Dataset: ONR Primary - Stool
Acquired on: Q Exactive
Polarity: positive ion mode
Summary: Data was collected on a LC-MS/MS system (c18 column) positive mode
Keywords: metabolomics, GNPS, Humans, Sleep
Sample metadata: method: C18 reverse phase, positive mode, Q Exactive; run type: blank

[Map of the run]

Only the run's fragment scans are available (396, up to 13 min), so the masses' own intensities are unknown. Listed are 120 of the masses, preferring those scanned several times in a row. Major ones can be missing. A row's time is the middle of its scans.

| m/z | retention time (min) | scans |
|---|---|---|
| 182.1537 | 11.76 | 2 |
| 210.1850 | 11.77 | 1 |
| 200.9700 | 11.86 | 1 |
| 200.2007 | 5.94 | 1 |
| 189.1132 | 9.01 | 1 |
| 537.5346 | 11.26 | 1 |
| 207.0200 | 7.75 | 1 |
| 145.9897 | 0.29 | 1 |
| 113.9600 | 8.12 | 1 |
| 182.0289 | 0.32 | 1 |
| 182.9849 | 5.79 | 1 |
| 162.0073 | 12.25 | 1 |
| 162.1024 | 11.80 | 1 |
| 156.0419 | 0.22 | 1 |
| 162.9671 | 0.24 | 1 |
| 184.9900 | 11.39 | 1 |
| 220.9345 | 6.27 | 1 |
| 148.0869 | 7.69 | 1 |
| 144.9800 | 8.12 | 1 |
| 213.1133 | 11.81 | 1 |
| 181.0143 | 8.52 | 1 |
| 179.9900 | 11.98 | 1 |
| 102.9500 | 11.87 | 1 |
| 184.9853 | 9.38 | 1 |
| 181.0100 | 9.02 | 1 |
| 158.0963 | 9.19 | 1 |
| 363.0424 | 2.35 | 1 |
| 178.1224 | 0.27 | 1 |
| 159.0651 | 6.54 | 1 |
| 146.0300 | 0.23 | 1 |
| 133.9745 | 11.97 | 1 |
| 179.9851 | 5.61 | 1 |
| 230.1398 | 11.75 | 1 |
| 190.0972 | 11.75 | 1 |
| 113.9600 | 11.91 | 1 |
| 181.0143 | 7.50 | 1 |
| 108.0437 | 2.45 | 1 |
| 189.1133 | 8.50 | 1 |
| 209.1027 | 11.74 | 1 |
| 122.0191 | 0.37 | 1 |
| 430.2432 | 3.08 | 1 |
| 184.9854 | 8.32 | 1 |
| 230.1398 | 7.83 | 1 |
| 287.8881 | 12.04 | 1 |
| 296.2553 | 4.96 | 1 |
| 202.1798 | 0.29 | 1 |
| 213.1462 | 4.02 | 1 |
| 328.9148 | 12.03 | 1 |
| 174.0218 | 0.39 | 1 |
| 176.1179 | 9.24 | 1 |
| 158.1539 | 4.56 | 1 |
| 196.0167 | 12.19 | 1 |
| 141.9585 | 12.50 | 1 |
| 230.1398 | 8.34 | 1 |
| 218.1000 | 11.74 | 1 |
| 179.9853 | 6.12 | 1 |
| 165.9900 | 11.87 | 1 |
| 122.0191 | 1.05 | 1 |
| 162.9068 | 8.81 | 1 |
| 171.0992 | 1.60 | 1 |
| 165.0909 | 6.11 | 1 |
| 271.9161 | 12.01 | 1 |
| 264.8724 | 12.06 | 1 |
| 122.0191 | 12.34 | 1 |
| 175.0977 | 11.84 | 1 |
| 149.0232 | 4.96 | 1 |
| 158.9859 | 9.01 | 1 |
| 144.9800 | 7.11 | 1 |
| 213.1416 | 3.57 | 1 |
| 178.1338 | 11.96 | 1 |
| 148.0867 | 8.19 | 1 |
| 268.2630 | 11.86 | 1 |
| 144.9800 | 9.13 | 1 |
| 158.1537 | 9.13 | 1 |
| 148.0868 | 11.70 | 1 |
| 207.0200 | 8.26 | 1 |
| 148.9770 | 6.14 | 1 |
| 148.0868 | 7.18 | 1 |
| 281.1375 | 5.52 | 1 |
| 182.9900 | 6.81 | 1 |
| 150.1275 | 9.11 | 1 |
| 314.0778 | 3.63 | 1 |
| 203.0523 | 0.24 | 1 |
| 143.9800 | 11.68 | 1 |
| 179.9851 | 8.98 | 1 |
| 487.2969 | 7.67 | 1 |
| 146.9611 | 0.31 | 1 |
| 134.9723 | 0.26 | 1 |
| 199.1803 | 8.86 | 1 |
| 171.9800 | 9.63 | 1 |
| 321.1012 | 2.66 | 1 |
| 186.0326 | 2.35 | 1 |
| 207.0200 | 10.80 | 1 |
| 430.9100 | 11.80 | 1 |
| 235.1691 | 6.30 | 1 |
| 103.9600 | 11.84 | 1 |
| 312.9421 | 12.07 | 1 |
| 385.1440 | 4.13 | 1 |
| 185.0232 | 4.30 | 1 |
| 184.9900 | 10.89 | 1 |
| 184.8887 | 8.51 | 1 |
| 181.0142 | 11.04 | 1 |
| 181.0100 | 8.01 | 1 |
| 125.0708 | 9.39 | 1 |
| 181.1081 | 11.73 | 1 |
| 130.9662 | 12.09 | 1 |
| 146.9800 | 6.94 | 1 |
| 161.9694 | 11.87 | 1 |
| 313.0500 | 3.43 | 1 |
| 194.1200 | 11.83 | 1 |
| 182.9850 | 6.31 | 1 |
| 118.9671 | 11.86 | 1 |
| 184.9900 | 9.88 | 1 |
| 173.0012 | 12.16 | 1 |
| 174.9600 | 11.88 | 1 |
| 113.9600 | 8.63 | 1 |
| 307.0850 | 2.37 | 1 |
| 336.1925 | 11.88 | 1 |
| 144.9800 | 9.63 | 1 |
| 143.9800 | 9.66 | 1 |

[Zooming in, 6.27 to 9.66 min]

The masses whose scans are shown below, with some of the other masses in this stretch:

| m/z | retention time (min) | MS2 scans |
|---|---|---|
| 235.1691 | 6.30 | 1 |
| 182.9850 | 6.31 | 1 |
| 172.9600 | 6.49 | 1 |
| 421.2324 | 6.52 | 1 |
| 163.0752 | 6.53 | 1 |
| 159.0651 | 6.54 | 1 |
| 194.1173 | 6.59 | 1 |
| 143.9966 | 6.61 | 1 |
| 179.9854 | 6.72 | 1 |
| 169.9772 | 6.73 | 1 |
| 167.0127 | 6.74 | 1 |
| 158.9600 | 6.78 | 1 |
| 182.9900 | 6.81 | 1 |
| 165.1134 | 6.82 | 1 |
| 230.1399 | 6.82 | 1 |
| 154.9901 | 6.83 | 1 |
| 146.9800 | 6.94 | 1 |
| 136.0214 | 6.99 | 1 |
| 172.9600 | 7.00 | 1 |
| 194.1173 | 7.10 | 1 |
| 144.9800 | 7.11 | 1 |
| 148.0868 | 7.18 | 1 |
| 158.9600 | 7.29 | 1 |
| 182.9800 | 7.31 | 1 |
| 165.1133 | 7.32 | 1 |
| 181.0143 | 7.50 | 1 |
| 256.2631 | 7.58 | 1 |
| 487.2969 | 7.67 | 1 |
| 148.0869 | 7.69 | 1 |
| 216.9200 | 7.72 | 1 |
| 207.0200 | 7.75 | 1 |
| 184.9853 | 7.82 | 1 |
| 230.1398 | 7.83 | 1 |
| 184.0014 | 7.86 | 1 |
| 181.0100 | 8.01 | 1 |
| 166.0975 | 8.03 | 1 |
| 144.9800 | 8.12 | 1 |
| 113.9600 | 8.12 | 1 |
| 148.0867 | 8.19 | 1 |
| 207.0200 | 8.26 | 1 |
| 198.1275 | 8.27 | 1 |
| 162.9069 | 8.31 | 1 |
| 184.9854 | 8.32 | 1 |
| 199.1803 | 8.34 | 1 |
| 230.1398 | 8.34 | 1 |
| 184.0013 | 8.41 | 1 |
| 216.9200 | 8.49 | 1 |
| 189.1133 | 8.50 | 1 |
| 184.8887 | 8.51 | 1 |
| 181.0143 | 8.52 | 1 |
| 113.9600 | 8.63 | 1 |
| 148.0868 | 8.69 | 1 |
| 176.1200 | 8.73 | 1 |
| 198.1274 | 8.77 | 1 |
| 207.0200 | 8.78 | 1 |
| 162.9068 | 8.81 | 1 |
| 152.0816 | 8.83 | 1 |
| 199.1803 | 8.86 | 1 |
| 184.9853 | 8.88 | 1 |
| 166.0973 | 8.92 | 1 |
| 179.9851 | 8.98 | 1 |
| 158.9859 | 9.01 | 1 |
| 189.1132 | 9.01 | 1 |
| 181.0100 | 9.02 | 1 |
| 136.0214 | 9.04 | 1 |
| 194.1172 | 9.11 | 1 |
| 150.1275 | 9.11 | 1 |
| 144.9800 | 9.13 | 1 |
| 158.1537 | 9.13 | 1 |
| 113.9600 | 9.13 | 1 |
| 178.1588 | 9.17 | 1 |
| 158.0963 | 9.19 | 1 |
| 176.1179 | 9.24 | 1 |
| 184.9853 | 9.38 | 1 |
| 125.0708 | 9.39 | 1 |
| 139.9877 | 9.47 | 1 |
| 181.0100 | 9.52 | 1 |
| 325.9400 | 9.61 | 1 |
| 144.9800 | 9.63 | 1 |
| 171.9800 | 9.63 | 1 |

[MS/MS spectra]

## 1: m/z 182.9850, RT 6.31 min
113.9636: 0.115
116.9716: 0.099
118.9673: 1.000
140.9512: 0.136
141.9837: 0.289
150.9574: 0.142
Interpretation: Reads as inorganic or metal-containing ion. Confidence 0.80.

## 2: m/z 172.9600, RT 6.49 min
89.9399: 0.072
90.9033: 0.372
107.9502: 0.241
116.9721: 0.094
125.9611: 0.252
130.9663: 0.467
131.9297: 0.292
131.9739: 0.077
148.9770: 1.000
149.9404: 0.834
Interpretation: Reads as inorganic or metal-containing ion. Confidence 0.80.

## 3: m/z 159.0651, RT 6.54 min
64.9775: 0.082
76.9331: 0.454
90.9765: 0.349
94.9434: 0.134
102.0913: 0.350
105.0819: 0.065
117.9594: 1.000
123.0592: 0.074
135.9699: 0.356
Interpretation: Reads as inorganic or metal-containing ion. Confidence 0.80.

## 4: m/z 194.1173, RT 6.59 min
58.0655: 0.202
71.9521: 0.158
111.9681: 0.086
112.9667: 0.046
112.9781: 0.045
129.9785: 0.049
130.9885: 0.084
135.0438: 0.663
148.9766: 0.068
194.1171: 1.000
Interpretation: Likely formula C11H16NO2 ([M]+, ion C11H16NO2+). Confidence 0.81.
Ranked candidates for C11H16NO2 [M]+: (4-carboxyphenyl)methyl-trimethylazanium, C[N+](C)(C)Cc1ccc(C(=O)O)cc1, p=48%; (3-carboxyphenyl)methyl-trimethylazanium, C[N+](C)(C)Cc1cccc(C(=O)O)c1, p=3%; something else, p=49%
Peaks: 58.0655 C3H8N+; 135.0438 C8H7O2+ loss of C3H9N; 194.1171 C11H16NO2+ precursor

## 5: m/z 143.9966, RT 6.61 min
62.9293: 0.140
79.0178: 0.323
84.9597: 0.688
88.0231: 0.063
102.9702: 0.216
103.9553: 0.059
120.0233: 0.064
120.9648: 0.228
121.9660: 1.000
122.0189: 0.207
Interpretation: Reads as inorganic or metal-containing ion. This scan alone may not settle the call. Confidence 0.78.

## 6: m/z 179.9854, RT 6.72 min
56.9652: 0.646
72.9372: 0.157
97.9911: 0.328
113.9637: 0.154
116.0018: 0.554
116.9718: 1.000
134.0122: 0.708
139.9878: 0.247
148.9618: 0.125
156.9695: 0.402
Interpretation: Reads as inorganic or metal-containing ion. Confidence 0.80.

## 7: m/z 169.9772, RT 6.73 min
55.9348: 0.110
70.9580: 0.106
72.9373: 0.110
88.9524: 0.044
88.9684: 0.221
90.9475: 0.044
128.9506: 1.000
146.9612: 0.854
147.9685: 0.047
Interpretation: Reads as inorganic or metal-containing ion. Confidence 0.80.

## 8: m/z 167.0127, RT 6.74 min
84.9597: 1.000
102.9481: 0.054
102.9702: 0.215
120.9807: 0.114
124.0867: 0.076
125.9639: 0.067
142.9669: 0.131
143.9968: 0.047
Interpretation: Reads as inorganic or metal-containing ion. Confidence 0.80.

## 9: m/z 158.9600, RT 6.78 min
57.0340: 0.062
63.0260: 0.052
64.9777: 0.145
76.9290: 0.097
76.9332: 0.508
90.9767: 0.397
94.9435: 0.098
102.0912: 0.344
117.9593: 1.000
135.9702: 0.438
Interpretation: Reads as inorganic or metal-containing ion. Confidence 0.80.

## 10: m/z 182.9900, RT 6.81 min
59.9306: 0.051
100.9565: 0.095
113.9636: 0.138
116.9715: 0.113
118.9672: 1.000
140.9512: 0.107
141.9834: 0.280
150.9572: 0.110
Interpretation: Reads as inorganic or metal-containing ion. Confidence 0.80.

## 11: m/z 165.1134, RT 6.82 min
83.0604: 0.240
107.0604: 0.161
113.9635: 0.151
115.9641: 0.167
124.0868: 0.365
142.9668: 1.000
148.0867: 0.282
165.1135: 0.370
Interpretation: Ion formula probably C8H13N4+.

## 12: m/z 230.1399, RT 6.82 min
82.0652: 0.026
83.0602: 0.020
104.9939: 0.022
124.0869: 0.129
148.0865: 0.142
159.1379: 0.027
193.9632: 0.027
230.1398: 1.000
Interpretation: Ion formula probably C12H16N5+. This scan alone may not settle the call. Confidence 0.88.
Peaks: 82.0652 C5H8N+; 83.0602 C4H7N2+; 124.0869 C6H10N3+; 148.0865 C8H10N3+ loss of C4H6N2; 230.1398 C12H16N5+ precursor

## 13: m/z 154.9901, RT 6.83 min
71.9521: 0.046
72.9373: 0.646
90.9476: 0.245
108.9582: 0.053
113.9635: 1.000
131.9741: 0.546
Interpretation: Reads as inorganic or metal-containing ion. Confidence 0.80.

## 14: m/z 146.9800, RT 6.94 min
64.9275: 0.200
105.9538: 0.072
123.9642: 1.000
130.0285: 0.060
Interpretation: Reads as inorganic or metal-containing ion. Confidence 0.65.

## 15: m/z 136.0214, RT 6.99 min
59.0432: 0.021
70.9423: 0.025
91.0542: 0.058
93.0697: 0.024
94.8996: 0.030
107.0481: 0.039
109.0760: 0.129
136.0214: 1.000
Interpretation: No confident match or formula.

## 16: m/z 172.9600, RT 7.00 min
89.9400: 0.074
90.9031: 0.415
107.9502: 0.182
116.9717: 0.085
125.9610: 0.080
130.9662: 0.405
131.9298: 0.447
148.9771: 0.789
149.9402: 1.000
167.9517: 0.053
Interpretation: Reads as inorganic or metal-containing ion. Confidence 0.80.

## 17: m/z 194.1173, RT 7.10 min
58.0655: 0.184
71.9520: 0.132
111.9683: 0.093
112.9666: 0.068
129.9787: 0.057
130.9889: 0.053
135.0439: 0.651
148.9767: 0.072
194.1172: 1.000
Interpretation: Likely formula C11H16NO2 ([M]+, ion C11H16NO2+). Confidence 0.74.
Ranked candidates for C11H16NO2 [M]+: (4-carboxyphenyl)methyl-trimethylazanium, C[N+](C)(C)Cc1ccc(C(=O)O)cc1, p=53%; something else, p=47%
Peaks: 58.0655 C3H8N+; 135.0439 C8H7O2+ loss of C3H9N; 194.1172 C11H16NO2+ precursor

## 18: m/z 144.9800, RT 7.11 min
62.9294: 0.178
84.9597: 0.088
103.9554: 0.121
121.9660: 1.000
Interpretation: Reads as inorganic or metal-containing ion. Confidence 0.80.

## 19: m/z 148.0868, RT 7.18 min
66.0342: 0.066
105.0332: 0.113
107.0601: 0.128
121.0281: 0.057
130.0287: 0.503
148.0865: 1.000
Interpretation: Ion formula probably C8H10N3+. This scan alone may not settle the call.

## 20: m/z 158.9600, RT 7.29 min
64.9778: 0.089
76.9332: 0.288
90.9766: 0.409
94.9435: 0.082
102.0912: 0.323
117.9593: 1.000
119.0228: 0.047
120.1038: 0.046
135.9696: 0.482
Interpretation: Reads as inorganic or metal-containing ion. Confidence 0.80.

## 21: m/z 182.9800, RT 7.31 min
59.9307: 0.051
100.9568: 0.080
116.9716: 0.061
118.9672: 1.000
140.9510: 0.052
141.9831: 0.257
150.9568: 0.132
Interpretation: Reads as inorganic or metal-containing ion. Confidence 0.80.

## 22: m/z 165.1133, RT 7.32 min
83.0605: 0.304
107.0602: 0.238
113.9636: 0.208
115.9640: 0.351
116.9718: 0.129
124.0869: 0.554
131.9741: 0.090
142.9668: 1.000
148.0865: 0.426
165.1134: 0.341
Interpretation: Ion formula probably C8H13N4+.

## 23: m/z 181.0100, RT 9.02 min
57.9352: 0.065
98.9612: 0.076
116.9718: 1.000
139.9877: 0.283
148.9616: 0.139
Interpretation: Reads as inorganic or metal-containing ion. Confidence 0.80.

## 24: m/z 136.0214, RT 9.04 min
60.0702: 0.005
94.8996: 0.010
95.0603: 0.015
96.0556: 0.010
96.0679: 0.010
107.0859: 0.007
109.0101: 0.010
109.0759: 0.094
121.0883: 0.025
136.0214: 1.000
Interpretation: Neutral losses: HCN to 109.0101.

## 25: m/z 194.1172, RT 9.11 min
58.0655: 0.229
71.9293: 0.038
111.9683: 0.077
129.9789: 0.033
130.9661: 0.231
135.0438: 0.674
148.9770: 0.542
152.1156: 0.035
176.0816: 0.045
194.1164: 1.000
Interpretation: Likely formula C11H16NO2 ([M]+, ion C11H16NO2+). Confidence 0.75.
Ranked candidates for C11H16NO2 [M]+: (3-carboxyphenyl)methyl-trimethylazanium, C[N+](C)(C)Cc1cccc(C(=O)O)c1, p=42%; (4-carboxyphenyl)methyl-trimethylazanium, C[N+](C)(C)Cc1ccc(C(=O)O)cc1, p=18%; something else, p=40%
Peaks: 58.0655 C3H8N+; 135.0438 C8H7O2+ loss of C3H9N; 194.1164 C11H16NO2+ precursor

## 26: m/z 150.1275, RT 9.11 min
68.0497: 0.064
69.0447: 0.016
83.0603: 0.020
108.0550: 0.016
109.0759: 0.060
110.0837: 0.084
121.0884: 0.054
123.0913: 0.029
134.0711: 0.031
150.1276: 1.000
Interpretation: The ion is C10H16N+.

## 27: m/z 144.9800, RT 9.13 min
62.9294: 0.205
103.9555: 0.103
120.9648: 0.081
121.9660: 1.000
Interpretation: Reads as inorganic or metal-containing ion. This scan alone may not settle the call. Confidence 0.78.

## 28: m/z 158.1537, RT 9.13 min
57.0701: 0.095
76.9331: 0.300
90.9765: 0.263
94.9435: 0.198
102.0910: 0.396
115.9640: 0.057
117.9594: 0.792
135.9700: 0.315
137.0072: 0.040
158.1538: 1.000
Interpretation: Likely formula C9H19NO ([M+H]+, ion C9H20NO+).

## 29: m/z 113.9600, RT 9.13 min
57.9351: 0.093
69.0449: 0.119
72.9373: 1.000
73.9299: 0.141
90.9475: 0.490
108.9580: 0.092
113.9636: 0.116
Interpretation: Reads as inorganic or metal-containing ion. Confidence 0.80.

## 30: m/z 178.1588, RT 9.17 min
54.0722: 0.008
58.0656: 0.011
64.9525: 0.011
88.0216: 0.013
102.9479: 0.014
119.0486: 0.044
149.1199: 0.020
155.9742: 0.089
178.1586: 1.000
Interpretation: Ion formula probably C12H20N+. This scan alone may not settle the call.

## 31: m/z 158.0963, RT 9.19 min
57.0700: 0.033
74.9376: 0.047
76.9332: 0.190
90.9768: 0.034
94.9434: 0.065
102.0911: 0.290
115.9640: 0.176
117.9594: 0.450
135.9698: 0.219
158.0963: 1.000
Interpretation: Reads as inorganic or metal-containing ion. Confidence 0.80.

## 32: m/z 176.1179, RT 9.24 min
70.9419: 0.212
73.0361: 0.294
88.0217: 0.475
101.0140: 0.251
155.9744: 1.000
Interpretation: Ion formula probably C10H14N3+. Much of the strong signal is not assigned to this ion.

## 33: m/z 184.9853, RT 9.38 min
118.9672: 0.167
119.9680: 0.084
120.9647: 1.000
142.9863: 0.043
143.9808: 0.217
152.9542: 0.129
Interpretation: Reads as inorganic or metal-containing ion. Confidence 0.80.

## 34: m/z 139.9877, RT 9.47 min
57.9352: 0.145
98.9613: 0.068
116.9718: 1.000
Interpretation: Reads as inorganic or metal-containing ion. Confidence 0.80.

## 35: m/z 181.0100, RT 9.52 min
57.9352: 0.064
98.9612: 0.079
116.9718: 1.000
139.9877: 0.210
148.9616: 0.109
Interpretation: Reads as inorganic or metal-containing ion. Confidence 0.80.

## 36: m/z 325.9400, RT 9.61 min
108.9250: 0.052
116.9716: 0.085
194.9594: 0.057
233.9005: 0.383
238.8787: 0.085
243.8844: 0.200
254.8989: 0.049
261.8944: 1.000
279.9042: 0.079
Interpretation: Reads as inorganic or metal-containing ion. Confidence 0.80.

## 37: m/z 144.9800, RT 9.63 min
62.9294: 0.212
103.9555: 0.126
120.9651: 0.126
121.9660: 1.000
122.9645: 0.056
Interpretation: Reads as inorganic or metal-containing ion. Confidence 0.80.

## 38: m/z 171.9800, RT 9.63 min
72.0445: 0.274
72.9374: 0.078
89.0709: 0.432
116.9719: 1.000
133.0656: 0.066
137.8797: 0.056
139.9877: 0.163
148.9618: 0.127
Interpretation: Unassigned.

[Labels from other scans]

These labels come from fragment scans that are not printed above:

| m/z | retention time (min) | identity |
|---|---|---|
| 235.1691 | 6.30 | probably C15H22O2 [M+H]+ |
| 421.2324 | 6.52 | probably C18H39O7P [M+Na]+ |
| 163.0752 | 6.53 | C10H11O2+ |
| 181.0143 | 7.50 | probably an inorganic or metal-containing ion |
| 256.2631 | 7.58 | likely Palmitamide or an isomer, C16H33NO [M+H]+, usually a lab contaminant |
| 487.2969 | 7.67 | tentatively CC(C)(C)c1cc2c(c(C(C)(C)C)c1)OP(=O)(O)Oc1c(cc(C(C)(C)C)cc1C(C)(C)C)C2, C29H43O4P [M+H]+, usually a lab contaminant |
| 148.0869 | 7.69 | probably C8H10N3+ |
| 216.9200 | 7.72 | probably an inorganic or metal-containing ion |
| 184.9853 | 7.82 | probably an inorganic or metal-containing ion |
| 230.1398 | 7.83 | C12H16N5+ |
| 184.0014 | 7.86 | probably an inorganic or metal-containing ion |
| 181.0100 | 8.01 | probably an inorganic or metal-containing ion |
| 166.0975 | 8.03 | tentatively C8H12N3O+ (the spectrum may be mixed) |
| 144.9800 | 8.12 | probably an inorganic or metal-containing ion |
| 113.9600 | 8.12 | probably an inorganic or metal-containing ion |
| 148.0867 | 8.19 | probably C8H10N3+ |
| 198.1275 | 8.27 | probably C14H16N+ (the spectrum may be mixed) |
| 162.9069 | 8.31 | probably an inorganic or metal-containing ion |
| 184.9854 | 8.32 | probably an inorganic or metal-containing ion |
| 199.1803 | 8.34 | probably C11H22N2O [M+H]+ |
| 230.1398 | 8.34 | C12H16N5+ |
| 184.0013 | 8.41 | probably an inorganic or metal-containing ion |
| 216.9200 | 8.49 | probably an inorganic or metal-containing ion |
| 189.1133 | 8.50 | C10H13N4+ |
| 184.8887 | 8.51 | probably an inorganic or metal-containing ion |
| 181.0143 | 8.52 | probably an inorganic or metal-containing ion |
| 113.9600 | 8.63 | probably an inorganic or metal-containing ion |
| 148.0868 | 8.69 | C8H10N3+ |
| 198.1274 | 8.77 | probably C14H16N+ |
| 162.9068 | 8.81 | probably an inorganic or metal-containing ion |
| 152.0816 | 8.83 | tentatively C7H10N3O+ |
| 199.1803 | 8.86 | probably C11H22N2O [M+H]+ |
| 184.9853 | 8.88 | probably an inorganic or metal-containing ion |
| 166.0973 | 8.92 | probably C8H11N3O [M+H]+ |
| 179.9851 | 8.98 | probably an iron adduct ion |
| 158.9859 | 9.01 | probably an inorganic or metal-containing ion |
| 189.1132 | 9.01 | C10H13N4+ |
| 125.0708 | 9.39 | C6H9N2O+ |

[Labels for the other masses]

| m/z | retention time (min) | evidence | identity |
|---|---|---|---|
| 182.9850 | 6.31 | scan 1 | probably an inorganic or metal-containing ion |
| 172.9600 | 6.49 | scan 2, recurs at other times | probably an inorganic or metal-containing ion (perhaps background, or a peak's tail) |
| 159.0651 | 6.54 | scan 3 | probably an inorganic or metal-containing ion |
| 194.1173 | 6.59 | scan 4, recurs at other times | probably C11H16NO2 [M]+ (perhaps background, or a peak's tail) |
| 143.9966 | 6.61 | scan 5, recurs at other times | probably an inorganic or metal-containing ion (perhaps background, or a peak's tail) |
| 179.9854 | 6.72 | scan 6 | probably an inorganic or metal-containing ion |
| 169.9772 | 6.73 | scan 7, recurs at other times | probably an inorganic or metal-containing ion (perhaps background, or a peak's tail) |
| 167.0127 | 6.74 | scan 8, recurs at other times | probably an inorganic or metal-containing ion (perhaps background, or a peak's tail) |
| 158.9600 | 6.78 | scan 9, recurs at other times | probably an inorganic or metal-containing ion (perhaps background, or a peak's tail) |
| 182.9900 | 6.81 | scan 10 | probably an inorganic or metal-containing ion |
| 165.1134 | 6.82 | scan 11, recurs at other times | tentatively C8H13N4+ (perhaps background, or a peak's tail) |
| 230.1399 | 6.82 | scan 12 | tentatively C12H16N5+ |
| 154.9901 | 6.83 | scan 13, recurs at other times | probably an inorganic or metal-containing ion (perhaps background, or a peak's tail) |
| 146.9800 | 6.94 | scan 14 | probably an inorganic or metal-containing ion |
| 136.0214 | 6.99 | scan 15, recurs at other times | not assigned (perhaps background, or a peak's tail) |
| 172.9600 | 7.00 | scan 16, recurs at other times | probably an inorganic or metal-containing ion (perhaps background, or a peak's tail) |
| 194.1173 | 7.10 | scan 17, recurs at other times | probably C11H16NO2 [M]+ (perhaps background, or a peak's tail) |
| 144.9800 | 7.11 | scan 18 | probably an inorganic or metal-containing ion |
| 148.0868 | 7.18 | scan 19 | tentatively C8H10N3+ |
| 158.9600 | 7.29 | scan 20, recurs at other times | probably an inorganic or metal-containing ion (perhaps background, or a peak's tail) |
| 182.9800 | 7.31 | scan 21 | probably an inorganic or metal-containing ion |
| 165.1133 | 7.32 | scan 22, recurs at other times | tentatively C8H13N4+ (perhaps background, or a peak's tail) |
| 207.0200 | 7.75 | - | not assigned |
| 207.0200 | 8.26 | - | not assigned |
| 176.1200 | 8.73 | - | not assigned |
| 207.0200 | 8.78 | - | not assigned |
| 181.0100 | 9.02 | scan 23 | probably an inorganic or metal-containing ion |
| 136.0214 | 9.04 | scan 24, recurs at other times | not assigned (perhaps background, or a peak's tail) |
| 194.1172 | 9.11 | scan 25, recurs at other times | probably C11H16NO2 [M]+ (perhaps background, or a peak's tail) |
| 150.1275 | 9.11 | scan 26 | probably C10H16N+ |
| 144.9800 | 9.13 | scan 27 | probably an inorganic or metal-containing ion |
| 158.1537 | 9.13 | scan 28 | probably C9H19NO [M+H]+ |
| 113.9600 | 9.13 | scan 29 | probably an inorganic or metal-containing ion |
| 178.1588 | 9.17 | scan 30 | tentatively C12H20N+ |
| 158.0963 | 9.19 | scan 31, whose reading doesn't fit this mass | not assigned |
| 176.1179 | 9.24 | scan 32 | tentatively C10H14N3+ (the spectrum may be mixed) |
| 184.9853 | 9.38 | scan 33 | probably an inorganic or metal-containing ion |
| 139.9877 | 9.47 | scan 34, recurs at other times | probably an inorganic or metal-containing ion (perhaps background, or a peak's tail) |
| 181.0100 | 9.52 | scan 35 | probably an inorganic or metal-containing ion |
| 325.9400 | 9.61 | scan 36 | probably an inorganic or metal-containing ion |
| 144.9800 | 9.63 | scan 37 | probably an inorganic or metal-containing ion |
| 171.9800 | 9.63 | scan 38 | not assigned |